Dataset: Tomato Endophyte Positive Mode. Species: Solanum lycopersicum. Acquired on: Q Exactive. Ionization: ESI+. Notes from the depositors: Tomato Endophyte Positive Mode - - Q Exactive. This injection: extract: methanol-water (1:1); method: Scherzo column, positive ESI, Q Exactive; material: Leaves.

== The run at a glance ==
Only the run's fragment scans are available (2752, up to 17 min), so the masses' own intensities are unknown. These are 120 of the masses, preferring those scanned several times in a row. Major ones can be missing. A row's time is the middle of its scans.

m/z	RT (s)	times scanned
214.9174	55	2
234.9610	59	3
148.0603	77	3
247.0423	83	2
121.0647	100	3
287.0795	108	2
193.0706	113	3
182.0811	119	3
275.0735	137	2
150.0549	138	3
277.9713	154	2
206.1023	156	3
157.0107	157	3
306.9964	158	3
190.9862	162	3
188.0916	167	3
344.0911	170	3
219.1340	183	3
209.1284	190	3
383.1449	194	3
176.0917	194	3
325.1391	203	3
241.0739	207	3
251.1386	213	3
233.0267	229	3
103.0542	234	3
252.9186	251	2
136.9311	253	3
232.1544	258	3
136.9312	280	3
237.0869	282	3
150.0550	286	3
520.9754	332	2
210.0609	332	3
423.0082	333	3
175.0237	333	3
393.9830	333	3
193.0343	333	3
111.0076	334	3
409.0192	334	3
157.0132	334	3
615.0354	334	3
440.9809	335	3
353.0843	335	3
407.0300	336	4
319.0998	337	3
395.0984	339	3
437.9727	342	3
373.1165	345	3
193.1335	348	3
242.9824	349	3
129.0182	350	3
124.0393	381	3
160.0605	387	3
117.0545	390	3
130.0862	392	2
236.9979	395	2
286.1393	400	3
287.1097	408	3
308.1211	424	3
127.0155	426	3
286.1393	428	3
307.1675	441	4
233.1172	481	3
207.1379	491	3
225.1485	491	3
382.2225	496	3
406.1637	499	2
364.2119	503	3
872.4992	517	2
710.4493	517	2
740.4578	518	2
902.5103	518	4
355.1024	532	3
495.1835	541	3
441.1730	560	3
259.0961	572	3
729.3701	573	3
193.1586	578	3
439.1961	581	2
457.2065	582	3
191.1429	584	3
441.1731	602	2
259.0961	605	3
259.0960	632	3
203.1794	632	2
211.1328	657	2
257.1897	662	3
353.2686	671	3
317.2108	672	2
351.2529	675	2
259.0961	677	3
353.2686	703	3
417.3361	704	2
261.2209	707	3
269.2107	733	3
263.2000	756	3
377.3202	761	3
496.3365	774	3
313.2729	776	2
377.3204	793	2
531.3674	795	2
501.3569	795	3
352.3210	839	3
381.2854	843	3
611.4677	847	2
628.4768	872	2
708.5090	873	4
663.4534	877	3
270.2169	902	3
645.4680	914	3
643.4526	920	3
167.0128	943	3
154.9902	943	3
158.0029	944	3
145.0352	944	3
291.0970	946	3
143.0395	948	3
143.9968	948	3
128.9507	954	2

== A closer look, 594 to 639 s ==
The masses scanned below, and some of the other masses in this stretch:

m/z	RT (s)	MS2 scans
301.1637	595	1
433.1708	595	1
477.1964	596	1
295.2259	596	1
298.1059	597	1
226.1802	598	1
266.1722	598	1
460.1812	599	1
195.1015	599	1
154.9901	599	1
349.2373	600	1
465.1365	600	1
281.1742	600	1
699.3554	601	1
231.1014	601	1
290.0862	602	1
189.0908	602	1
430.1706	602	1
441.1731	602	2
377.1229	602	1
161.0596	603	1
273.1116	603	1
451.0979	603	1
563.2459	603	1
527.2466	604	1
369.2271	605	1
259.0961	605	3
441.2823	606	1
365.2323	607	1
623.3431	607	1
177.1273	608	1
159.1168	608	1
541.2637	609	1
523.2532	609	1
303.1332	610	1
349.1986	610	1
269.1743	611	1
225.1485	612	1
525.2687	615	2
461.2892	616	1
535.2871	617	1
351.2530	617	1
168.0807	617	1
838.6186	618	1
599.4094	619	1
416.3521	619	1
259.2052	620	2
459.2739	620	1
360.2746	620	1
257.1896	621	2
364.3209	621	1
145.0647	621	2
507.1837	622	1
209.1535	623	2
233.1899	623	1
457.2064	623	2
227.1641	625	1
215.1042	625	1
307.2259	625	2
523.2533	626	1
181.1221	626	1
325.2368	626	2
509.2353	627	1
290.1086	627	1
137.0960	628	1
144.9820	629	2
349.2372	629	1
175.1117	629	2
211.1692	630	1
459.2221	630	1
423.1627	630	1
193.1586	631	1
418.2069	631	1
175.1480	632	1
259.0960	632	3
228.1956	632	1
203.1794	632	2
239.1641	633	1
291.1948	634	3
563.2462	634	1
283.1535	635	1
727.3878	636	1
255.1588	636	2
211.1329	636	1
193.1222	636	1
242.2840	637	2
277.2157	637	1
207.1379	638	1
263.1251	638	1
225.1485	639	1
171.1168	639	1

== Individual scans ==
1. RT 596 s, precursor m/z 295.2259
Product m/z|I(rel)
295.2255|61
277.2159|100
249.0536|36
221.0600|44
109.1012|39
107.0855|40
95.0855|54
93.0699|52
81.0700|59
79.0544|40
Ion formula C18H31O3+; adduct and structure open. Confidence 1.00.
Annotated peaks: m/z 79.0544 C6H7+; m/z 81.0700 C6H9+; m/z 93.0699 C7H9+; m/z 95.0855 C7H11+; m/z 107.0855 C8H11+ (loss of C10H20O3); m/z 109.1012 C8H13+ (loss of C10H18O3); m/z 277.2159 C18H29O2+ (loss of H2O); m/z 295.2255 precursor

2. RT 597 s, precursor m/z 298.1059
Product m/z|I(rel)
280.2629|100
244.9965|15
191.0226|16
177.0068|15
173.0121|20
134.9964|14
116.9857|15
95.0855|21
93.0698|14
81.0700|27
By mass alone: 95.0855 C7H11+, 93.0698 C7H9+, 81.0700 C6H9+.

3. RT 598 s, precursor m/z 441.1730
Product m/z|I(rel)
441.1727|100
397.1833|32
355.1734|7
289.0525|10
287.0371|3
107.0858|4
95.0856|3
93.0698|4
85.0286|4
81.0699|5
Tentative composition C19H30NaO10+. Confidence 0.55.
Annotated peaks: m/z 81.0699 C6H9+; m/z 85.0286 C4H5O2+; m/z 93.0698 C7H9+; m/z 95.0856 C7H11+; m/z 107.0858 C8H11+; m/z 287.0371 C9H12NaO9+ (loss of C10H18O); m/z 289.0525 C9H14NaO9+ (loss of C10H16O); m/z 355.1734 C16H28NaO7+ (loss of C3H2O3); m/z 397.1833 C18H30NaO8+ (loss of CO2); m/z 441.1727 precursor

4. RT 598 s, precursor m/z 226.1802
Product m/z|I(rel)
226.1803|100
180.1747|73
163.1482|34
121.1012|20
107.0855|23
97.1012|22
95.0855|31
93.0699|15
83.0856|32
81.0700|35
Level 3: related to the [M+H-H2O]+ ion of Brassylic acid, O=C(O)CCCCCCCCCCCC(=O)O, with +HN -O (-0.9840 Da). That gives C13H24NO2+. Most simply O replaced by NH (such as acid to amide), position undetermined. The link is tentative.
Annotated peaks: m/z 81.0700 C6H9+ (loss of C7H15NO2); m/z 83.0856 C6H11+ (loss of C7H13NO2); m/z 93.0699 C7H9+ (loss of C6H15NO2); m/z 95.0855 C7H11+ (loss of C6H13NO2); m/z 97.1012 C7H13+ (loss of C6H11NO2); m/z 107.0855 C8H11+ (loss of C5H13NO2); m/z 121.1012 C9H13+ (loss of C4H11NO2); m/z 163.1482 C12H19+ (loss of CH5NO2); m/z 180.1747 C12H22N+ (loss of CH2O2); m/z 226.1803 precursor

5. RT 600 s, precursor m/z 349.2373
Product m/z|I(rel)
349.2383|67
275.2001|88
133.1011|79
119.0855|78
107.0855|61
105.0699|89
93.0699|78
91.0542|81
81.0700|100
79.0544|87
Ion formula C21H33O4+; adduct and structure open. Confidence 1.00.
Chance of each structure for C21H34O5 [M+H-H2O]+: CCC=CCC1C(=O)C=CC1CCCCCCCC(=O)OCC(O)CO 0.38; not listed 0.62
Annotated peaks: m/z 79.0544 C6H7+; m/z 81.0700 C6H9+; m/z 91.0542 C7H7+; m/z 93.0699 C7H9+; m/z 105.0699 C8H9+; m/z 107.0855 C8H11+; m/z 119.0855 C9H11+; m/z 133.1011 C10H13+; m/z 275.2001 C18H27O2+ (loss of C3H6O2); m/z 349.2383 precursor

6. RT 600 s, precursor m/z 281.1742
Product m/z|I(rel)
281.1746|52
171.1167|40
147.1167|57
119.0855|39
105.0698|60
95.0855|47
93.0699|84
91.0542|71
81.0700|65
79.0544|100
Ion formula C16H25O4+; adduct and structure open. Confidence 1.00.
Annotated peaks: m/z 79.0544 C6H7+; m/z 81.0700 C6H9+; m/z 91.0542 C7H7+ (loss of C9H18O4); m/z 93.0699 C7H9+ (loss of C9H16O4); m/z 95.0855 C7H11+ (loss of C9H14O4); m/z 105.0698 C8H9+ (loss of C8H16O4); m/z 119.0855 C9H11+ (loss of C7H14O4); m/z 147.1167 C11H15+ (loss of C5H10O4); m/z 171.1167 C13H15+; m/z 281.1746 precursor

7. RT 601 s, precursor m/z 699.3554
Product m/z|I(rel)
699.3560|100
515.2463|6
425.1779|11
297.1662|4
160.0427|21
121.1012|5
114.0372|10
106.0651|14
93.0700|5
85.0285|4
By mass alone: 121.1012 C9H13+, 106.0651 C7H8N+, 93.0700 C7H9+, 85.0285 C4H5O2+.

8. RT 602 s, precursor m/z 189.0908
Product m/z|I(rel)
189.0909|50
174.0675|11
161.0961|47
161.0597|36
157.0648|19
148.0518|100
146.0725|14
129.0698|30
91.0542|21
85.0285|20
Ion formula C12H13O2+; adduct and structure open. Confidence 1.00.
Annotated peaks: m/z 85.0285 C4H5O2+ (loss of C8H8); m/z 91.0542 C7H7+ (loss of C5H6O2); m/z 129.0698 C10H9+ (loss of C2H4O2); m/z 146.0725 C10H10O+•; m/z 148.0518 C9H8O2+•; m/z 157.0648 C11H9O+ (loss of CH4O); m/z 161.0597 C10H9O2+ (loss of C2H4); m/z 161.0961 C11H13O+ (loss of CO); m/z 174.0675 C11H10O2+•; m/z 189.0909 precursor

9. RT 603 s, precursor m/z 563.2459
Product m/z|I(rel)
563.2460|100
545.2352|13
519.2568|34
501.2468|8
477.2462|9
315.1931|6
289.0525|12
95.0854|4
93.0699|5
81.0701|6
Likely formula C27H40O11 ([M+Na]+, ion C27H40NaO11+). Confidence 0.95.
Annotated peaks: m/z 81.0701 C6H9+; m/z 93.0699 C7H9+; m/z 95.0854 C7H11+; m/z 289.0525 C9H14NaO9+; m/z 315.1931 C18H28NaO3+; m/z 477.2462 C24H38NaO8+ (loss of C3H2O3); m/z 501.2468 C26H38NaO8+ (loss of CH2O3); m/z 519.2568 C26H40NaO9+ (loss of CO2); m/z 545.2352 C27H38NaO10+ (loss of H2O); m/z 563.2460 precursor

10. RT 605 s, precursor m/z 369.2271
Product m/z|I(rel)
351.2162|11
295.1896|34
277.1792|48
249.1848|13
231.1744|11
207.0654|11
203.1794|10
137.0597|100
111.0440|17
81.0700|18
Ion formula C20H33O6+; adduct and structure open. Confidence 0.92.
Annotated peaks: m/z 81.0700 C6H9+; m/z 111.0440 C6H7O2+; m/z 137.0597 C8H9O2+; m/z 203.1794 C15H23+ (loss of C5H10O6); m/z 231.1744 C16H23O+ (loss of C4H10O5); m/z 249.1848 C16H25O2+ (loss of C4H8O4); m/z 277.1792 C17H25O3+ (loss of C3H8O3); m/z 295.1896 C17H27O4+ (loss of C3H6O2); m/z 351.2162 C20H31O5+ (loss of H2O)

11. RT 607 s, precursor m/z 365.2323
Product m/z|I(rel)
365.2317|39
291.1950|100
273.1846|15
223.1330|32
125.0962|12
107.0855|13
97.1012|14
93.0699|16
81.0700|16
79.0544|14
Ion formula C21H33O5+; adduct and structure open. Confidence 0.99.
Annotated peaks: m/z 79.0544 C6H7+; m/z 81.0700 C6H9+; m/z 93.0699 C7H9+; m/z 97.1012 C7H13+; m/z 107.0855 C8H11+; m/z 125.0962 C8H13O+; m/z 223.1330 C13H19O3+ (loss of C8H14O2); m/z 273.1846 C18H25O2+ (loss of C3H8O3); m/z 291.1950 C18H27O3+ (loss of C3H6O2); m/z 365.2317 precursor

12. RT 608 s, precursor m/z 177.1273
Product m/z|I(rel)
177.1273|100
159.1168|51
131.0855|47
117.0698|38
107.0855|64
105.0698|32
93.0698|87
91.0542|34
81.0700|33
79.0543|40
Ion formula C12H17O+; adduct and structure open. Confidence 1.00.
Annotated peaks: m/z 79.0543 C6H7+ (loss of C6H10O); m/z 81.0700 C6H9+ (loss of C6H8O); m/z 91.0542 C7H7+ (loss of C5H10O); m/z 93.0698 C7H9+ (loss of C5H8O); m/z 105.0698 C8H9+ (loss of C4H8O); m/z 107.0855 C8H11+ (loss of C4H6O); m/z 117.0698 C9H9+ (loss of C3H8O); m/z 131.0855 C10H11+ (loss of C2H6O); m/z 159.1168 C12H15+ (loss of H2O); m/z 177.1273 precursor

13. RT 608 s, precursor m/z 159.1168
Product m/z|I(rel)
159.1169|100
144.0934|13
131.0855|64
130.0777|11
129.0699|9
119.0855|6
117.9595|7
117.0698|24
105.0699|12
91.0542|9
Ion formula C12H15+; adduct and structure open. Confidence 1.00.
Annotated peaks: m/z 91.0542 C7H7+ (loss of C5H8); m/z 105.0699 C8H9+ (loss of C4H6); m/z 117.0698 C9H9+ (loss of C3H6); m/z 119.0855 C9H11+ (loss of C3H4); m/z 129.0699 C10H9+ (loss of C2H6); m/z 130.0777 C10H10+•; m/z 131.0855 C10H11+ (loss of C2H4); m/z 144.0934 C11H12+•; m/z 159.1169 precursor

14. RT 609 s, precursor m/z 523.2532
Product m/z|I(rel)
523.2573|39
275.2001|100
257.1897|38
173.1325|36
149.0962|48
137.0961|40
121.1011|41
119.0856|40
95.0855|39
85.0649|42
Ion formula C27H39O10+; adduct and structure open. Confidence 0.91.
Annotated peaks: m/z 85.0649 C5H9O+; m/z 95.0855 C7H11+; m/z 119.0856 C9H11+; m/z 121.1011 C9H13+; m/z 137.0961 C9H13O+; m/z 149.0962 C10H13O+; m/z 173.1325 C13H17+; m/z 257.1897 C18H25O+; m/z 275.2001 C18H27O2+; m/z 523.2573 precursor

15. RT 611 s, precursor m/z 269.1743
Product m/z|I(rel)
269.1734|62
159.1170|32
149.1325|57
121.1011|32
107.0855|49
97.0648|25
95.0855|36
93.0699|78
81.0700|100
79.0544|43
Ion formula C15H25O4+; adduct and structure open. Confidence 1.00.
Annotated peaks: m/z 79.0544 C6H7+ (loss of C9H18O4); m/z 81.0700 C6H9+ (loss of C9H16O4); m/z 93.0699 C7H9+ (loss of C8H16O4); m/z 95.0855 C7H11+ (loss of C8H14O4); m/z 97.0648 C6H9O+ (loss of C9H16O3); m/z 107.0855 C8H11+ (loss of C7H14O4); m/z 121.1011 C9H13+ (loss of C6H12O4); m/z 149.1325 C11H17+ (loss of C4H8O4); m/z 159.1170 C12H15+; m/z 269.1734 precursor

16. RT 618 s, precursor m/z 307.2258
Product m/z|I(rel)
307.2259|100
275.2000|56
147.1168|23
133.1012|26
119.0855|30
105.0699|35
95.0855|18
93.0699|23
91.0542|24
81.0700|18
Ion formula C19H31O3+; adduct and structure open. Confidence 1.00.
Annotated peaks: m/z 81.0700 C6H9+; m/z 91.0542 C7H7+; m/z 93.0699 C7H9+; m/z 95.0855 C7H11+; m/z 105.0699 C8H9+; m/z 119.0855 C9H11+ (loss of C10H20O3); m/z 133.1012 C10H13+ (loss of C9H18O3); m/z 147.1168 C11H15+ (loss of C8H16O3); m/z 275.2000 C18H27O2+ (loss of CH4O); m/z 307.2259 precursor

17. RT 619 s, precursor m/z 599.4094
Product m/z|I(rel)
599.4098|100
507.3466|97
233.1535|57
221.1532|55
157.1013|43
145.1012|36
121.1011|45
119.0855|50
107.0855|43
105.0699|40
Ion formula C40H55O4+; adduct and structure open. Confidence 0.99. Class: Prenol lipids.
Annotated peaks: m/z 105.0699 C8H9+; m/z 107.0855 C8H11+; m/z 119.0855 C9H11+; m/z 121.1011 C9H13+; m/z 145.1012 C11H13+; m/z 157.1013 C12H13+; m/z 221.1532 C14H21O2+; m/z 233.1535 C15H21O2+; m/z 507.3466 C33H47O4+ (loss of C7H8); m/z 599.4098 precursor

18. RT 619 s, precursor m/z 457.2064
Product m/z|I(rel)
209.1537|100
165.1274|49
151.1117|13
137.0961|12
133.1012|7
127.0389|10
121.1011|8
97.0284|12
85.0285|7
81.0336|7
Ion formula C22H33O10+; adduct and structure open. Confidence 0.99. Class: Fatty Acyls.
Annotated peaks: m/z 81.0336 C5H5O+; m/z 85.0285 C4H5O2+; m/z 97.0284 C5H5O2+; m/z 121.1011 C9H13+; m/z 127.0389 C6H7O3+; m/z 133.1012 C10H13+; m/z 137.0961 C9H13O+; m/z 151.1117 C10H15O+; m/z 165.1274 C11H17O+; m/z 209.1537 C13H21O2+

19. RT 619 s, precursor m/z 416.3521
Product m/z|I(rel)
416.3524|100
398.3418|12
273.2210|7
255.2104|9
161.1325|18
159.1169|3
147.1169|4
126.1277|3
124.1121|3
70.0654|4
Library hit: Tomatidine; C27H45NO2; [M+H]+; CC1CCC2(NC1)OC1CC3C4CCC5CC(O)CCC5(C)C4CCC3(C)C1C2C.
Annotated peaks: m/z 70.0654 C4H8N+; m/z 124.1121 C8H14N+; m/z 126.1277 C8H16N+; m/z 147.1169 C11H15+; m/z 159.1169 C12H15+; m/z 161.1325 C12H17+; m/z 255.2104 C19H27+ (loss of C8H19NO2); m/z 273.2210 C19H29O+ (loss of C8H17NO); m/z 398.3418 C27H44NO+ (loss of H2O); m/z 416.3524 precursor

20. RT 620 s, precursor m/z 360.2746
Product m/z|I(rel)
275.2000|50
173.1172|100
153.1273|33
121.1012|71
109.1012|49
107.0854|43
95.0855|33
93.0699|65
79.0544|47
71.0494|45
Ion formula C19H38NO5+; adduct and structure open. Confidence 1.00.
Annotated peaks: m/z 71.0494 C4H7O+; m/z 79.0544 C6H7+; m/z 93.0699 C7H9+; m/z 95.0855 C7H11+; m/z 107.0854 C8H11+; m/z 109.1012 C8H13+; m/z 121.1012 C9H13+; m/z 153.1273 C10H17O+; m/z 173.1172 C9H17O3+ (loss of C10H21NO2); m/z 275.2000 C18H27O2+

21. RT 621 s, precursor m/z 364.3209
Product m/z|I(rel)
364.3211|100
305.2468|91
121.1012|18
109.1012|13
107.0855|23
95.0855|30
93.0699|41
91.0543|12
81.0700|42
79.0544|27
Likely formula C23H42NO2 ([M]+, ion C23H42NO2+). Confidence 0.88. Class: Organonitrogen compounds.
Annotated peaks: m/z 79.0544 C6H7+; m/z 81.0700 C6H9+; m/z 91.0543 C7H7+; m/z 93.0699 C7H9+; m/z 95.0855 C7H11+; m/z 107.0855 C8H11+; m/z 109.1012 C8H13+; m/z 121.1012 C9H13+; m/z 305.2468 C20H33O2+ (loss of C3H9N); m/z 364.3211 precursor

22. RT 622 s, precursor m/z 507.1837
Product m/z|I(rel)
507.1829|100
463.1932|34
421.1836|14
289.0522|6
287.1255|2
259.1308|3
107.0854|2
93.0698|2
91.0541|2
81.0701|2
Likely formula C23H32O11 ([M+Na]+, ion C23H32NaO11+). Confidence 0.91.
Annotated peaks: m/z 81.0701 C6H9+; m/z 91.0541 C7H7+; m/z 93.0698 C7H9+; m/z 107.0854 C8H11+; m/z 259.1308 C14H20NaO3+; m/z 287.1255 C15H20NaO4+; m/z 289.0522 C9H14NaO9+; m/z 421.1836 C20H30NaO8+ (loss of C3H2O3); m/z 463.1932 C22H32NaO9+ (loss of CO2); m/z 507.1829 precursor

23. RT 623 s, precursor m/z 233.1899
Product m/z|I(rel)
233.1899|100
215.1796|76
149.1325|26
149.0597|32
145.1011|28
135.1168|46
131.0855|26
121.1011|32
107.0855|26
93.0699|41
Ion formula C16H25O+; adduct and structure open. Confidence 1.00.
Annotated peaks: m/z 93.0699 C7H9+ (loss of C9H16O); m/z 107.0855 C8H11+ (loss of C8H14O); m/z 121.1011 C9H13+ (loss of C7H12O); m/z 131.0855 C10H11+ (loss of C6H14O); m/z 135.1168 C10H15+ (loss of C6H10O); m/z 145.1011 C11H13+ (loss of C5H12O); m/z 149.1325 C11H17+ (loss of C5H8O); m/z 215.1796 C16H23+ (loss of H2O); m/z 233.1899 precursor

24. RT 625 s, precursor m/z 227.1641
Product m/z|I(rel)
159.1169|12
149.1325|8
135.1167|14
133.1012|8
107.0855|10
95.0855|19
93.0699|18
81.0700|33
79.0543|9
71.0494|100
Ion formula C13H23O3+; adduct and structure open. Confidence 1.00.
Annotated peaks: m/z 71.0494 C4H7O+ (loss of C9H16O2); m/z 79.0543 C6H7+ (loss of C7H16O3); m/z 81.0700 C6H9+ (loss of C7H14O3); m/z 93.0699 C7H9+ (loss of C6H14O3); m/z 95.0855 C7H11+ (loss of C6H12O3); m/z 107.0855 C8H11+ (loss of C5H12O3); m/z 133.1012 C10H13+; m/z 135.1167 C10H15+ (loss of C3H8O3); m/z 149.1325 C11H17+ (loss of C2H6O3); m/z 159.1169 C12H15+

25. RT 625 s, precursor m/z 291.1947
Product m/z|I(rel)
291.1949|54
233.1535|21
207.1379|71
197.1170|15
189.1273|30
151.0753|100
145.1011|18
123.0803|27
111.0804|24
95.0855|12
Ion formula C18H27O3+; adduct and structure open. Confidence 0.99.
Annotated peaks: m/z 95.0855 C7H11+ (loss of C11H16O3); m/z 111.0804 C7H11O+ (loss of C11H16O2); m/z 123.0803 C8H11O+ (loss of C10H16O2); m/z 145.1011 C11H13+ (loss of C7H14O3); m/z 151.0753 C9H11O2+ (loss of C9H16O); m/z 189.1273 C13H17O+ (loss of C5H10O2); m/z 197.1170 C11H17O3+ (loss of C7H10); m/z 207.1379 C13H19O2+ (loss of C5H8O); m/z 233.1535 C15H21O2+ (loss of C3H6O); m/z 291.1949 precursor

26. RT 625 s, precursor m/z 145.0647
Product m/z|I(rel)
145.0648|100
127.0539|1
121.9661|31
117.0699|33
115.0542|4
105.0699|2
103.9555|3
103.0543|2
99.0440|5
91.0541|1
Ion formula C10H9O+; adduct and structure open. Confidence 1.00.
Annotated peaks: m/z 91.0541 C7H7+ (loss of C3H2O); m/z 103.0543 C8H7+ (loss of C2H2O); m/z 115.0542 C9H7+ (loss of CH2O); m/z 117.0699 C9H9+ (loss of CO); m/z 127.0539 C10H7+ (loss of H2O); m/z 145.0648 precursor

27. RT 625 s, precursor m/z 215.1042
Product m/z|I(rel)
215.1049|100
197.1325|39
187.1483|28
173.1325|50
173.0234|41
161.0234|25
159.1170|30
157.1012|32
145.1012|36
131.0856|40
Ion formula C12H16NaO2+; adduct and structure open. Another ion of the same compound would help confirm this. Confidence 0.98.
Annotated peaks: m/z 131.0856 C10H11+ (loss of C2H5NaO2); m/z 145.1012 C11H13+ (loss of CH3NaO2); m/z 157.1012 C12H13+; m/z 215.1049 precursor

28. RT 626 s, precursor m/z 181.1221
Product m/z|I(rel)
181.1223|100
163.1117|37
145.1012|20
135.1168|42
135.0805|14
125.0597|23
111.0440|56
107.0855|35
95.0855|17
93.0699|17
Ion formula C11H17O2+; adduct and structure open. Confidence 1.00.
Annotated peaks: m/z 93.0699 C7H9+ (loss of C4H8O2); m/z 95.0855 C7H11+ (loss of C4H6O2); m/z 107.0855 C8H11+ (loss of C3H6O2); m/z 111.0440 C6H7O2+ (loss of C5H10); m/z 125.0597 C7H9O2+ (loss of C4H8); m/z 135.0805 C9H11O+ (loss of C2H6O); m/z 135.1168 C10H15+ (loss of CH2O2); m/z 145.1012 C11H13+ (loss of 2 H2O); m/z 163.1117 C11H15O+ (loss of H2O); m/z 181.1223 precursor

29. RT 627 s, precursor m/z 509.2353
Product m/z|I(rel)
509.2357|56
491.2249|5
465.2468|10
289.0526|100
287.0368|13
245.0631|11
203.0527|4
Likely formula C24H38O10 ([M+Na]+, ion C24H38NaO10+). Confidence 0.99.
Annotated peaks: m/z 245.0631 C8H14NaO7+; m/z 287.0368 C9H12NaO9+; m/z 289.0526 C9H14NaO9+; m/z 465.2468 C23H38NaO8+ (loss of CO2); m/z 491.2249 C24H36NaO9+ (loss of H2O); m/z 509.2357 precursor

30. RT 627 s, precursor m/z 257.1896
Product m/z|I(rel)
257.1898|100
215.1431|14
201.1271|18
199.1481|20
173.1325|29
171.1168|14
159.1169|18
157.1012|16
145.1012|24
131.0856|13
Ion formula C18H25O+; adduct and structure open. Confidence 1.00.
Annotated peaks: m/z 131.0856 C10H11+ (loss of C8H14O); m/z 145.1012 C11H13+ (loss of C7H12O); m/z 157.1012 C12H13+ (loss of C6H12O); m/z 159.1169 C12H15+ (loss of C6H10O); m/z 171.1168 C13H15+ (loss of C5H10O); m/z 173.1325 C13H17+ (loss of C5H8O); m/z 199.1481 C15H19+ (loss of C3H6O); m/z 201.1271 C14H17O+ (loss of C4H8); m/z 215.1431 C15H19O+ (loss of C3H6); m/z 257.1898 precursor

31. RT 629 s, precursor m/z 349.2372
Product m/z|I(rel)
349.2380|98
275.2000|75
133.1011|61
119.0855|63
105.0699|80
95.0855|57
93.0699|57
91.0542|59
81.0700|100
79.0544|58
Ion formula C21H33O4+; adduct and structure open. Confidence 1.00.
Chance of each structure for C21H34O5 [M+H-H2O]+: CCC=CCC1C(=O)C=CC1CCCCCCCC(=O)OCC(O)CO 0.38; not listed 0.62
Annotated peaks: m/z 79.0544 C6H7+; m/z 81.0700 C6H9+; m/z 91.0542 C7H7+; m/z 93.0699 C7H9+; m/z 95.0855 C7H11+; m/z 105.0699 C8H9+; m/z 119.0855 C9H11+; m/z 133.1011 C10H13+; m/z 275.2000 C18H27O2+ (loss of C3H6O2); m/z 349.2380 precursor

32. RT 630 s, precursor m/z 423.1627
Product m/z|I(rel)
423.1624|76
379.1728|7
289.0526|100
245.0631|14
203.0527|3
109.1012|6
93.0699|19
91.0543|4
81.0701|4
Likely formula C19H28O9 ([M+Na]+, ion C19H28NaO9+). Confidence 0.97. Class: Prenol lipids.
Annotated peaks: m/z 93.0699 C7H9+; m/z 109.1012 C8H13+; m/z 245.0631 C8H14NaO7+ (loss of C11H14O2); m/z 289.0526 C9H14NaO9+ (loss of C10H14); m/z 379.1728 C18H28NaO7+ (loss of CO2); m/z 423.1624 precursor

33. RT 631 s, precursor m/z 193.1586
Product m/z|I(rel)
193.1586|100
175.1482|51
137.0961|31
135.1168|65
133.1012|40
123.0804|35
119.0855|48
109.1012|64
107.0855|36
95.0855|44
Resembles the [M+H]+ spectrum of b-Caryophyllene oxide (C=C1CCC2OC2(C)CCC2C1CC2(C)C, m/z 221.1900); the precursor differs by -C2H4. Ion C13H21O+, neutral C13H20O. Treat the relationship as a lead only.
Annotated peaks: m/z 95.0855 C7H11+ (loss of C6H10O); m/z 107.0855 C8H11+ (loss of C5H10O); m/z 109.1012 C8H13+ (loss of C5H8O); m/z 119.0855 C9H11+ (loss of C4H10O); m/z 123.0804 C8H11O+ (loss of C5H10); m/z 133.1012 C10H13+ (loss of C3H8O); m/z 135.1168 C10H15+ (loss of C3H6O); m/z 137.0961 C9H13O+ (loss of C4H8); m/z 175.1482 C13H19+ (loss of H2O); m/z 193.1586 precursor

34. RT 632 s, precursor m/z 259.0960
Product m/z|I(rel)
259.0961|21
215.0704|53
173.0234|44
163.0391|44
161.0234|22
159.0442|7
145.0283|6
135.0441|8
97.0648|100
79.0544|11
Ion formula C15H15O4+; adduct and structure open. Confidence 0.99.
Annotated peaks: m/z 79.0544 C6H7+ (loss of C9H8O4); m/z 97.0648 C6H9O+ (loss of C9H6O3); m/z 135.0441 C8H7O2+ (loss of C7H8O2); m/z 145.0283 C9H5O2+ (loss of C6H10O2); m/z 159.0442 C10H7O2+ (loss of C5H8O2); m/z 161.0234 C9H5O3+ (loss of C6H10O); m/z 163.0391 C9H7O3+ (loss of C6H8O); m/z 215.0704 C13H11O3+ (loss of C2H4O); m/z 259.0961 precursor

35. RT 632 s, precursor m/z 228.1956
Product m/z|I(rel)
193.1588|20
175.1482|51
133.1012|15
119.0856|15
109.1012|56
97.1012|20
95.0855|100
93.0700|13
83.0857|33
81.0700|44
Ion formula C13H26NO2+; adduct and structure open. Confidence 1.00. Class: Fatty Acyls.
Annotated peaks: m/z 81.0700 C6H9+ (loss of C7H17NO2); m/z 83.0857 C6H11+ (loss of C7H15NO2); m/z 93.0700 C7H9+; m/z 95.0855 C7H11+ (loss of C6H15NO2); m/z 97.1012 C7H13+ (loss of C6H13NO2); m/z 109.1012 C8H13+ (loss of C5H13NO2); m/z 119.0856 C9H11+; m/z 133.1012 C10H13+; m/z 175.1482 C13H19+ (loss of 2 H2O + NH3); m/z 193.1588 C13H21O+ (loss of H2O + NH3)

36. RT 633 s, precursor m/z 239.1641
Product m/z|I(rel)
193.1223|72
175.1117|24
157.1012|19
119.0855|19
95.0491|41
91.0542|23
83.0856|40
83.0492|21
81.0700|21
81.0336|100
Ion formula C14H23O3+; adduct and structure open. Confidence 1.00.
Annotated peaks: m/z 81.0336 C5H5O+ (loss of C9H18O2); m/z 81.0700 C6H9+ (loss of C8H14O3); m/z 83.0492 C5H7O+ (loss of C9H16O2); m/z 83.0856 C6H11+ (loss of C8H12O3); m/z 91.0542 C7H7+ (loss of C7H16O3); m/z 95.0491 C6H7O+ (loss of C8H16O2); m/z 119.0855 C9H11+ (loss of C5H12O3); m/z 157.1012 C12H13+; m/z 175.1117 C12H15O+; m/z 193.1223 C12H17O2+ (loss of C2H6O)

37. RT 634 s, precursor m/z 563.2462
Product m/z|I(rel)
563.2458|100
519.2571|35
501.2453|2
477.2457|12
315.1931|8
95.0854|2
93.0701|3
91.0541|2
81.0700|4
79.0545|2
Likely formula C27H40O11 ([M+Na]+, ion C27H40NaO11+). Confidence 0.98.
Annotated peaks: m/z 79.0545 C6H7+; m/z 81.0700 C6H9+; m/z 91.0541 C7H7+; m/z 93.0701 C7H9+; m/z 95.0854 C7H11+; m/z 315.1931 C18H28NaO3+; m/z 477.2457 C24H38NaO8+ (loss of C3H2O3); m/z 501.2453 C26H38NaO8+ (loss of CH2O3); m/z 519.2571 C26H40NaO9+ (loss of CO2); m/z 563.2458 precursor

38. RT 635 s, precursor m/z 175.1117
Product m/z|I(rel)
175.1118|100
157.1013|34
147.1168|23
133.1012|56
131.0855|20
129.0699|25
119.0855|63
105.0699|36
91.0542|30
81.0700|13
Ion formula C12H15O+; adduct and structure open. May be an in-source fragment. Confidence 1.00.
Annotated peaks: m/z 81.0700 C6H9+ (loss of C6H6O); m/z 91.0542 C7H7+ (loss of C5H8O); m/z 105.0699 C8H9+ (loss of C4H6O); m/z 119.0855 C9H11+ (loss of C3H4O); m/z 129.0699 C10H9+ (loss of C2H6O); m/z 131.0855 C10H11+ (loss of C2H4O); m/z 133.1012 C10H13+ (loss of C2H2O); m/z 147.1168 C11H15+ (loss of CO); m/z 157.1013 C12H13+ (loss of H2O); m/z 175.1118 precursor

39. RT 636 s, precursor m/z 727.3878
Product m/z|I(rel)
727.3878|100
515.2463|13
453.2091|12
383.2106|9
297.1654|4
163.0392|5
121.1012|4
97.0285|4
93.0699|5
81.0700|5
By mass alone: 121.1012 C9H13+, 97.0285 C5H5O2+, 93.0699 C7H9+, 81.0700 C6H9+.

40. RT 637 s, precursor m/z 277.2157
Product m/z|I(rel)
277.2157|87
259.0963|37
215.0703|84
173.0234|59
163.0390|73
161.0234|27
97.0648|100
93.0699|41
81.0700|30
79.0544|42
Ion formula C18H29O2+; adduct and structure open. Confidence 1.00.
Annotated peaks: m/z 79.0544 C6H7+ (loss of C12H22O2); m/z 81.0700 C6H9+ (loss of C12H20O2); m/z 93.0699 C7H9+ (loss of C11H20O2); m/z 97.0648 C6H9O+ (loss of C12H20O); m/z 277.2157 precursor

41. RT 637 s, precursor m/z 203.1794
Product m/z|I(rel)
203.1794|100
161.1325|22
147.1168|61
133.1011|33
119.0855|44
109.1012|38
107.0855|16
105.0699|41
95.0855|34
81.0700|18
Ion formula C15H23+; adduct and structure open. Confidence 1.00.
Annotated peaks: m/z 81.0700 C6H9+ (loss of C9H14); m/z 95.0855 C7H11+ (loss of C8H12); m/z 105.0699 C8H9+ (loss of C7H14); m/z 107.0855 C8H11+ (loss of C7H12); m/z 109.1012 C8H13+ (loss of C7H10); m/z 119.0855 C9H11+ (loss of C6H12); m/z 133.1011 C10H13+ (loss of C5H10); m/z 147.1168 C11H15+ (loss of C4H8); m/z 161.1325 C12H17+ (loss of C3H6); m/z 203.1794 precursor

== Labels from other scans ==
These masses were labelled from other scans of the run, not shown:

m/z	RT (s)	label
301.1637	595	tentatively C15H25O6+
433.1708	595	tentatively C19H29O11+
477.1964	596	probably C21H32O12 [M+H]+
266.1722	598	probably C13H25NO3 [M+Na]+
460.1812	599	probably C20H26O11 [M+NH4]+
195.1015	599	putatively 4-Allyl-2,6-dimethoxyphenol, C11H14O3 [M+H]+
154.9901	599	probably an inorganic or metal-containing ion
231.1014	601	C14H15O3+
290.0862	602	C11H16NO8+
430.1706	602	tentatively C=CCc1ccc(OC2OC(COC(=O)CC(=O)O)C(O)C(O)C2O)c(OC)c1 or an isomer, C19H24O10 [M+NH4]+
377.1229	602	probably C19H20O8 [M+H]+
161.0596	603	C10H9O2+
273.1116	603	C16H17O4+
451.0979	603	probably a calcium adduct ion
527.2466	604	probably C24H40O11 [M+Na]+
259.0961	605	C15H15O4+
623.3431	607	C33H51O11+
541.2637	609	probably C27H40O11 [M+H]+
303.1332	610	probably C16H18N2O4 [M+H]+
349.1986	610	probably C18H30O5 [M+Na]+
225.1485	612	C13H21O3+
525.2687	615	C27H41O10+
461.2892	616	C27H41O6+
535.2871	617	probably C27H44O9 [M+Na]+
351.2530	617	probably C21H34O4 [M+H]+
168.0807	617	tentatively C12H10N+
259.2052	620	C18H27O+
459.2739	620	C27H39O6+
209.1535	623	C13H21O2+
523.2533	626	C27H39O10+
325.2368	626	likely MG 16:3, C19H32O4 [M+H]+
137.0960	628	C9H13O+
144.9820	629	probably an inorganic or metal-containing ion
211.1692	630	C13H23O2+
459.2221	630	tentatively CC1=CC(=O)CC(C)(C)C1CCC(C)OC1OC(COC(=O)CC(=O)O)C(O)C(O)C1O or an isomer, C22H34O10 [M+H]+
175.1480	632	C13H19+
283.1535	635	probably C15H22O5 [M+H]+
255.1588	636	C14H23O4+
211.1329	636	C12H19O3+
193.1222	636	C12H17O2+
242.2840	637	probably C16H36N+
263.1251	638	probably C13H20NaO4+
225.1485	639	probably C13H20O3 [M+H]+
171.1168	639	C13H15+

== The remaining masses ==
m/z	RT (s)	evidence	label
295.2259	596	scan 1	C18H31O3+
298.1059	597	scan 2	unassigned
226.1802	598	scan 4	C13H24NO2+
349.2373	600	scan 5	C21H33O4+
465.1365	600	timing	probably [M+Na]+ of the molecule that gives 460.1812 (C20H26O11)
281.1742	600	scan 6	C16H25O4+
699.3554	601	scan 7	unassigned
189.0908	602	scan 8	C12H13O2+
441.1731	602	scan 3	tentatively C19H30NaO10+
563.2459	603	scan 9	probably C27H40O11 [M+Na]+
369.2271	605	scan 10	C20H33O6+
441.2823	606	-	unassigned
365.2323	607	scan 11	C21H33O5+
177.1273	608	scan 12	C12H17O+
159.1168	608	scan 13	C12H15+
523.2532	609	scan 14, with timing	probably [M+H-H2O]+ of the molecule that gives 541.2637 (C27H40O11)
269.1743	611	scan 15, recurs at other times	C15H25O4+ (perhaps background, or a peak's tail)
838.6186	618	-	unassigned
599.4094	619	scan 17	C40H55O4+
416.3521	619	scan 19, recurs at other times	putatively Tomatidine, C27H45NO2 [M+H]+ (perhaps background, or a peak's tail)
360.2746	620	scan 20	C19H38NO5+
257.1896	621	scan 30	C18H25O+
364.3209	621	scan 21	probably C23H42NO2 [M]+
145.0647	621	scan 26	C10H9O+
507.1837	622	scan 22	probably C23H32O11 [M+Na]+
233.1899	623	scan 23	C16H25O+
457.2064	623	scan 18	C22H33O10+
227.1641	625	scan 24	C13H23O3+
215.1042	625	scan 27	probably C12H16NaO2+
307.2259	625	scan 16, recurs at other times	C19H31O3+ (perhaps background, or a peak's tail)
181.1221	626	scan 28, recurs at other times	C11H17O2+ (perhaps background, or a peak's tail)
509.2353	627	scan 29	probably C24H38O10 [M+Na]+
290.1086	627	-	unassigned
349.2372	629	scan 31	C21H33O4+
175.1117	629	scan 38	C12H15O+
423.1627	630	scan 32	probably C19H28O9 [M+Na]+
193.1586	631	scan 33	probably C13H20O [M+H]+
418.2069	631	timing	probably [M+NH4]+ of the molecule that gives 423.1627 (C19H28O9)
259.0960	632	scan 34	C15H15O4+
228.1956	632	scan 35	C13H26NO2+
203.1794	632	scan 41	C15H23+
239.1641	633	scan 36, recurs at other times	C14H23O3+ (perhaps background, or a peak's tail)
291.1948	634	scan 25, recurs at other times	C18H27O3+ (perhaps background, or a peak's tail)
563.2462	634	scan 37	probably C27H40O11 [M+Na]+
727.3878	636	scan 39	unassigned
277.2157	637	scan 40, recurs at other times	C18H29O2+ (perhaps background, or a peak's tail)
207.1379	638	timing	probably [M+H-H2O]+ of the molecule that gives 225.1485 (C13H20O3)

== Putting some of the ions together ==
- At 599 s, 2 masses probably come from one molecule, C20H26O11: 460.1812 [M+NH4]+ and 465.1365 [M+Na]+.
- At 609 s, 2 masses probably come from one molecule, C27H40O11: 541.2637 [M+H]+ and 523.2532 [M+H-H2O]+.
- At 630 s, 2 masses probably come from one molecule, C19H28O9: 423.1627 [M+Na]+ and 418.2069 [M+NH4]+.
- At 639 s, 2 masses probably come from one molecule, C13H20O3: 225.1485 [M+H]+ and 207.1379 [M+H-H2O]+.